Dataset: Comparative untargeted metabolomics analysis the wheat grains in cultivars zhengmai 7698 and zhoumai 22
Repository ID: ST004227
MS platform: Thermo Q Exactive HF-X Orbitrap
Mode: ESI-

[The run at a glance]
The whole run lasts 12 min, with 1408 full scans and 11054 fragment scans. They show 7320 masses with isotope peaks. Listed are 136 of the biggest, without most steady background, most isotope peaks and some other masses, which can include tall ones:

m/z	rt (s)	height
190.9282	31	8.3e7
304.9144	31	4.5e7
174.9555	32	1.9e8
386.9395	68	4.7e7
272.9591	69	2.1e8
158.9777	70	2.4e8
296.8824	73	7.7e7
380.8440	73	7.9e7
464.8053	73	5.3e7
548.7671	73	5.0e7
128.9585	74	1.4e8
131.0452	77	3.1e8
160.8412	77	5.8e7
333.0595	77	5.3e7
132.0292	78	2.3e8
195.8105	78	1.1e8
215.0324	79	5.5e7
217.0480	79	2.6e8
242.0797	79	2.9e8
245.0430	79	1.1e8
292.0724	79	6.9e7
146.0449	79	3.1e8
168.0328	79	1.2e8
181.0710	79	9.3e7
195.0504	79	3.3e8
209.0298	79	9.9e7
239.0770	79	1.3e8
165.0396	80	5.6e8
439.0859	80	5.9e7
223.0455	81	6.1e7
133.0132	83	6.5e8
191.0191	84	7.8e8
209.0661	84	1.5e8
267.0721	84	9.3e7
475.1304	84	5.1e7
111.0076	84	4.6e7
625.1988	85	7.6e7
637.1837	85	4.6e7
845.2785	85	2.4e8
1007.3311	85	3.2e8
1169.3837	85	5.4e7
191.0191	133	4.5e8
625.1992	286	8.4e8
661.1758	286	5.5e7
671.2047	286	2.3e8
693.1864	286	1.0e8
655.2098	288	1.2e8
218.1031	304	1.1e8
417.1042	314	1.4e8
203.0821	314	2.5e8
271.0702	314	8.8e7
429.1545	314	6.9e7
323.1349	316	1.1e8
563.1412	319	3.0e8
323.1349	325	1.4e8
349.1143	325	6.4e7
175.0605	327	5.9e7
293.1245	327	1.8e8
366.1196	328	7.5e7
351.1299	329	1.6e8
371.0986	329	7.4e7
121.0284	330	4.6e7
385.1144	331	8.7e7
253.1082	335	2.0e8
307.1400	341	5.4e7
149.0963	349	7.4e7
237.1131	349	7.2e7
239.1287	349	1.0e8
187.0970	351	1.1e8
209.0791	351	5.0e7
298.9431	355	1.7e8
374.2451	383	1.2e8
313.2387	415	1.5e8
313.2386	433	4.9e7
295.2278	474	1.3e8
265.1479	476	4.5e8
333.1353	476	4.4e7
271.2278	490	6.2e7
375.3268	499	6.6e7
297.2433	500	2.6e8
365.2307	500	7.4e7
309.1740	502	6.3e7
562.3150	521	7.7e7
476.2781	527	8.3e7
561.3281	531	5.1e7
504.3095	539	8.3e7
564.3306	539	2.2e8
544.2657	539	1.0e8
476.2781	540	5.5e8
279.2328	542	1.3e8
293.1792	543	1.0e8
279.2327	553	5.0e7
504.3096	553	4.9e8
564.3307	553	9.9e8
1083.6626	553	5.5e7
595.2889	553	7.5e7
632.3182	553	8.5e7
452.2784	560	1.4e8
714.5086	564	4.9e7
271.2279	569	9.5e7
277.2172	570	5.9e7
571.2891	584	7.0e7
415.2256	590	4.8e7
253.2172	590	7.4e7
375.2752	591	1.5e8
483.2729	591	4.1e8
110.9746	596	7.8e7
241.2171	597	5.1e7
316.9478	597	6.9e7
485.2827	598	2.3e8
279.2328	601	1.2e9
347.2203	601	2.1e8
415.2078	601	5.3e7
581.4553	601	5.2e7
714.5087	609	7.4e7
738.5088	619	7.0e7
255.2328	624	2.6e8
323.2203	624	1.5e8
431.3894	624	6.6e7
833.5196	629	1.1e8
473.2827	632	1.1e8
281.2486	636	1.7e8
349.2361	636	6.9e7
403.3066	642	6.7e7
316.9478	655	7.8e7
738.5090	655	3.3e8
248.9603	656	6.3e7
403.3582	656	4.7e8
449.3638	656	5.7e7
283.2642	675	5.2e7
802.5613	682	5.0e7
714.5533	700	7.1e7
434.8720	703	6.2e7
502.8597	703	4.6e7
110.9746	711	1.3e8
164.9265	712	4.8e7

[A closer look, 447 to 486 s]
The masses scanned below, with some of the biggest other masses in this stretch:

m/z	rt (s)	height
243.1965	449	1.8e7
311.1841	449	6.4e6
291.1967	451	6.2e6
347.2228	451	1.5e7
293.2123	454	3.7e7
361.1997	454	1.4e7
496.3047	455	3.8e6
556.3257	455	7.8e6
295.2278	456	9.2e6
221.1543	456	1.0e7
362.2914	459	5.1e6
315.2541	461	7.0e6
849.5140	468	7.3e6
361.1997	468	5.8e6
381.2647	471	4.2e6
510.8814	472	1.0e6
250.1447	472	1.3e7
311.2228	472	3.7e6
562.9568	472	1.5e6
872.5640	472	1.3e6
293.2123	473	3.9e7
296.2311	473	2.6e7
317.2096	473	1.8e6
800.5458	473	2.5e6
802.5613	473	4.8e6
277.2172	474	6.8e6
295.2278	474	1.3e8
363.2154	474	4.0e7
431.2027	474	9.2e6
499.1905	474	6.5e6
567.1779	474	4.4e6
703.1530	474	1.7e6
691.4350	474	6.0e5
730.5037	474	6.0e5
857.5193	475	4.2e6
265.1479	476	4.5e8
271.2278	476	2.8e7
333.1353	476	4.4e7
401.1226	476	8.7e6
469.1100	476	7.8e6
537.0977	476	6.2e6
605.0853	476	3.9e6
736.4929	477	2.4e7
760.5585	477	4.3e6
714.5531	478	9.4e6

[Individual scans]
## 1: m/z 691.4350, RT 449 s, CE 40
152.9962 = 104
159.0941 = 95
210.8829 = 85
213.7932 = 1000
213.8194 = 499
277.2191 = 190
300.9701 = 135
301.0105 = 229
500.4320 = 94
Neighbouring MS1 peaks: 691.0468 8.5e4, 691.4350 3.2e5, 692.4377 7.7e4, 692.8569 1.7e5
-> Ion formula probably C39H64O8P-. Some main peaks are unassigned, so the spectrum may be mixed.

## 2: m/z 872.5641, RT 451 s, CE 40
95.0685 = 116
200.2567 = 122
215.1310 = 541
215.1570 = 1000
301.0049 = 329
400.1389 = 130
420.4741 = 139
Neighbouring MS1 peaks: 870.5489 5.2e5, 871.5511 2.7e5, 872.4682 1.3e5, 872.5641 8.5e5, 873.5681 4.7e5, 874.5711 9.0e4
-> Ion formula probably C44H84NNaO12P-. This ion alone may not settle the call.

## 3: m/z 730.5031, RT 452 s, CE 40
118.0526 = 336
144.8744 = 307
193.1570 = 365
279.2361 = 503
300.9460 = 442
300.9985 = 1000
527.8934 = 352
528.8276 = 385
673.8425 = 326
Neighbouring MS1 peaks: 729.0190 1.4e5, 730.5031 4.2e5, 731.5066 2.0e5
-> Ion formula probably C39H73NO9P-. Some main peaks are unassigned, so the spectrum may be mixed.

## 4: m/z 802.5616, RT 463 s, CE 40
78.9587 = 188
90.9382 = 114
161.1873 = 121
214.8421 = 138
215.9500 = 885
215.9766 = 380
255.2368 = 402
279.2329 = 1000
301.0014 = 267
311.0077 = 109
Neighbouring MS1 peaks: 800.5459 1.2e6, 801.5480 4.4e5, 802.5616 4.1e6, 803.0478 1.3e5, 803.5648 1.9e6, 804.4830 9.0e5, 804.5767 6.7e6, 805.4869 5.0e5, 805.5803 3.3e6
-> Ion formula C43H81NO10P-; adduct and structure open.

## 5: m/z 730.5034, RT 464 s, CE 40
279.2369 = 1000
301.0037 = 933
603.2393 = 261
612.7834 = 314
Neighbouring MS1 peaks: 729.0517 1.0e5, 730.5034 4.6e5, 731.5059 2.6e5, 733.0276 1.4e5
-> Ion formula probably C39H73NO9P-. Some main peaks are unassigned, so the spectrum may be mixed.

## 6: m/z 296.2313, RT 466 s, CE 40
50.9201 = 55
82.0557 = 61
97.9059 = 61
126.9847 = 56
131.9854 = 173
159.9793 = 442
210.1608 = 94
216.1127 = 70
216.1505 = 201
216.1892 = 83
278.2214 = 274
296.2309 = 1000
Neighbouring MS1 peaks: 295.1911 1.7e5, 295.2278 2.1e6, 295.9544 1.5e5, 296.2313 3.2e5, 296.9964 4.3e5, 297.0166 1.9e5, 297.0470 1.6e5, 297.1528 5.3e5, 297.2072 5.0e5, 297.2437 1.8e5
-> Ion formula C18H31O3-; adduct and structure open. What was isolated is the M+1 isotope of that ion.

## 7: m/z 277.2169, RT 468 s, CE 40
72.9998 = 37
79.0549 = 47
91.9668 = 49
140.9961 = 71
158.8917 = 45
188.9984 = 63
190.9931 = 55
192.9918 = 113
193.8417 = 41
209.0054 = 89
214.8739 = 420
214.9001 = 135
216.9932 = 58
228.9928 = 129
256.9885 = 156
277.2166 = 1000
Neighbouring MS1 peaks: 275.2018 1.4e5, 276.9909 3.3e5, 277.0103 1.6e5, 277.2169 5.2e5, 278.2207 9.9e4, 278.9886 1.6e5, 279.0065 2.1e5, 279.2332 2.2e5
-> Ion formula C18H29O2-; adduct and structure open. This scan alone may not settle the call.

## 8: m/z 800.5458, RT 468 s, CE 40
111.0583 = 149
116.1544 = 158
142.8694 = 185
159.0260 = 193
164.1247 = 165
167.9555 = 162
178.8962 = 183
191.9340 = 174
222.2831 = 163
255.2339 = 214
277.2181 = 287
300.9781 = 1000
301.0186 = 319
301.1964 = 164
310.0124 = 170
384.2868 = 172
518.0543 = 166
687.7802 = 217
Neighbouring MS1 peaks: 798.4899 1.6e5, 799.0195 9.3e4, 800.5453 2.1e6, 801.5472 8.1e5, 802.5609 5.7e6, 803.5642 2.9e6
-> Ion formula probably C43H79NO10P-.

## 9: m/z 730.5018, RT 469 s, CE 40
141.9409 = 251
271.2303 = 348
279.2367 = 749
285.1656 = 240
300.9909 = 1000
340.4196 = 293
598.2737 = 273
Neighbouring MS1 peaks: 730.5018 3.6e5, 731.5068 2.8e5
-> Ion formula probably C39H73NO9P-. This scan alone may not settle the call.

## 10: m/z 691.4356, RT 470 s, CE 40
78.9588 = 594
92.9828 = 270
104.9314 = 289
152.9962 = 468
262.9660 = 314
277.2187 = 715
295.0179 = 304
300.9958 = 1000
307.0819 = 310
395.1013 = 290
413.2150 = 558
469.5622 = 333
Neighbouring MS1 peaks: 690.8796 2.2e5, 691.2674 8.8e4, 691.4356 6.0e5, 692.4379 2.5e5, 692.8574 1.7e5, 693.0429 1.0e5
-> Ion formula probably C39H64O8P-. This scan alone may not settle the call.

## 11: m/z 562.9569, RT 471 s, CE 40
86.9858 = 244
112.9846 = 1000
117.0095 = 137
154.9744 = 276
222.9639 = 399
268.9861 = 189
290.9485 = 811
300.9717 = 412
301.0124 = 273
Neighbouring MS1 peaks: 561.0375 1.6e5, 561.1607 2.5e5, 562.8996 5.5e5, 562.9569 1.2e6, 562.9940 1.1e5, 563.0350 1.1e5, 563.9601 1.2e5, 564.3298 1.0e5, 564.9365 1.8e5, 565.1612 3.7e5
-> Reads as inorganic or metal-containing ion.

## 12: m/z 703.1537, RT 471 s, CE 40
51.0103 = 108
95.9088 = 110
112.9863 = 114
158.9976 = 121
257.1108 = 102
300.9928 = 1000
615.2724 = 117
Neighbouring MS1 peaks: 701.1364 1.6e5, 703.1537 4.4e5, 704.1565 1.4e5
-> Formula candidates: C40H26F3N2O5S-, score 0.11.

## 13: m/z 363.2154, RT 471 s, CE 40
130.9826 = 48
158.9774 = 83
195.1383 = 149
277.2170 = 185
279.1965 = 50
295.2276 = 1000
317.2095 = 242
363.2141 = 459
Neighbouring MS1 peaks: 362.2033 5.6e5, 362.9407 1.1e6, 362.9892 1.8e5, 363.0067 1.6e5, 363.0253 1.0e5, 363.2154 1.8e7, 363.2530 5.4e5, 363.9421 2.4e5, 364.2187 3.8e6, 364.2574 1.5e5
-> Ion formula C19H32NaO5-; adduct and structure open. This ion alone may not settle the call.

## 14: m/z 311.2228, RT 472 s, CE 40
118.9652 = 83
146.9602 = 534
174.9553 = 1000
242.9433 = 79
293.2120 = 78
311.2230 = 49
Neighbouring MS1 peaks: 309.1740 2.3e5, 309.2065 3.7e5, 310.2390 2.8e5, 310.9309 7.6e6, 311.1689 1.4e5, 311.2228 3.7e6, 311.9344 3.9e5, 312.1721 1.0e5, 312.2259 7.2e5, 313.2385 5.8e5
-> Ion formula C18H31O4-; adduct and structure open. This ion alone may not settle the call. Some main peaks are unassigned, so the spectrum may be mixed. The spectrum may be mixed.

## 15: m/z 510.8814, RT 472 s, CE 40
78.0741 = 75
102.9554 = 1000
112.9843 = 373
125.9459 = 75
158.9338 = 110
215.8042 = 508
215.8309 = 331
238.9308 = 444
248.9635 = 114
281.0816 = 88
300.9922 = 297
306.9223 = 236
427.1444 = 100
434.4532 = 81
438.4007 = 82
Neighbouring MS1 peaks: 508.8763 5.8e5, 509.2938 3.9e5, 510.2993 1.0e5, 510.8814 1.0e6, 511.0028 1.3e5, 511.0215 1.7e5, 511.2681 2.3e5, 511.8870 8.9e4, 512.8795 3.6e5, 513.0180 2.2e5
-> Reads as inorganic or metal-containing ion.

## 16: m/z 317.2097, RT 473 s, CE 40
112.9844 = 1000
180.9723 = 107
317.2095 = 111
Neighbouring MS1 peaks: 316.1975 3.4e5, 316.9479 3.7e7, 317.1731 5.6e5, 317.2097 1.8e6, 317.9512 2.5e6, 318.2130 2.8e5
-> Ion formula C18H30NaO3-; adduct and structure open. This ion alone may not settle the call. Some main peaks are unassigned, so the spectrum may be mixed. The spectrum may be mixed.

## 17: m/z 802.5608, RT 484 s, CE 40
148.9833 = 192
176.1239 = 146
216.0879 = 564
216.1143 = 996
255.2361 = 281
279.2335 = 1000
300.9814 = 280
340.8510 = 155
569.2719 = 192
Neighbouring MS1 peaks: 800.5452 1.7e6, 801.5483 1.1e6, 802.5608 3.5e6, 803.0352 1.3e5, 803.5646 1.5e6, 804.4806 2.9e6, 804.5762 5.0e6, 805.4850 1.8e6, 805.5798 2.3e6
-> Ion formula C43H81NO10P-; adduct and structure open.

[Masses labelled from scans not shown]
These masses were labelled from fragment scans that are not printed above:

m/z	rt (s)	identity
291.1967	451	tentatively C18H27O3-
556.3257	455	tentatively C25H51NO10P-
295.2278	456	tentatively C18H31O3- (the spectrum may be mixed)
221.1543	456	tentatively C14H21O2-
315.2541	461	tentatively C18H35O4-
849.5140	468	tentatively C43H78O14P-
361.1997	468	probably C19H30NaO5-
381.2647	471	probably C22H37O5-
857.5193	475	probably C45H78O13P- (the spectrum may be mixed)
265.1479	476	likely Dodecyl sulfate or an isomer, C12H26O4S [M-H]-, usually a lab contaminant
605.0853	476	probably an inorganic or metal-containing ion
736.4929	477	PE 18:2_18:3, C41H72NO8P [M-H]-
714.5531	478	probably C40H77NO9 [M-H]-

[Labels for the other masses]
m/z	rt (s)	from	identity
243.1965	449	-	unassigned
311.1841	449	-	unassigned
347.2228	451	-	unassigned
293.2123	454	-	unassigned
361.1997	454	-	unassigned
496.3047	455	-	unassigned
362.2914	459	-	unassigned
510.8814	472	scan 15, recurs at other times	probably an inorganic or metal-containing ion (perhaps background, or a peak's tail)
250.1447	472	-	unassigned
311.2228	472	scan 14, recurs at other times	probably C18H31O4- (the spectrum may be mixed) (perhaps background, or a peak's tail)
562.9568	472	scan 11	probably an inorganic or metal-containing ion
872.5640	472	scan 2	tentatively C44H84NNaO12P-
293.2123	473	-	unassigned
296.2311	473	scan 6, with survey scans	probably an isotope peak of 295.2278
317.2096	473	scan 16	probably C18H30NaO3- (the spectrum may be mixed)
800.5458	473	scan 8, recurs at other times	tentatively C43H79NO10P- (perhaps background, or a peak's tail)
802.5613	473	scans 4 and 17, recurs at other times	probably C43H81NO10P- (perhaps background, or a peak's tail)
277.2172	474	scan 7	probably C18H29O2-
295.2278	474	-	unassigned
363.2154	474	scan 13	probably C19H32NaO5-
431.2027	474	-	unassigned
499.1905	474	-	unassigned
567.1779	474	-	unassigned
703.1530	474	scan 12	unassigned
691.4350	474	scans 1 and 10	tentatively C39H64O8P- (the spectrum may be mixed)
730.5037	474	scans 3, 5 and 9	tentatively C39H73NO9P- (the spectrum may be mixed)
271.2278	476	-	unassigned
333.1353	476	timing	probably [M-H+HCOONa]- of the molecule that gives 265.1479 (likely Dodecyl sulfate or an isomer), usually a lab contaminant
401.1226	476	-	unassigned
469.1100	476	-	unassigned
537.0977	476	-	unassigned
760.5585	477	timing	probably [M+HCOO]- of the molecule that gives 714.5531 (C40H77NO9)

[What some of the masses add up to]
- At 476 s, 2 masses probably come from one molecule, likely Dodecyl sulfate or an isomer (C12H26O4S), usually a lab contaminant: 265.1479 [M-H]- and 333.1353 [M-H+HCOONa]-.
- At 478 s, 2 masses probably come from one molecule, C40H77NO9: 714.5531 [M-H]- and 760.5585 [M+HCOO]-.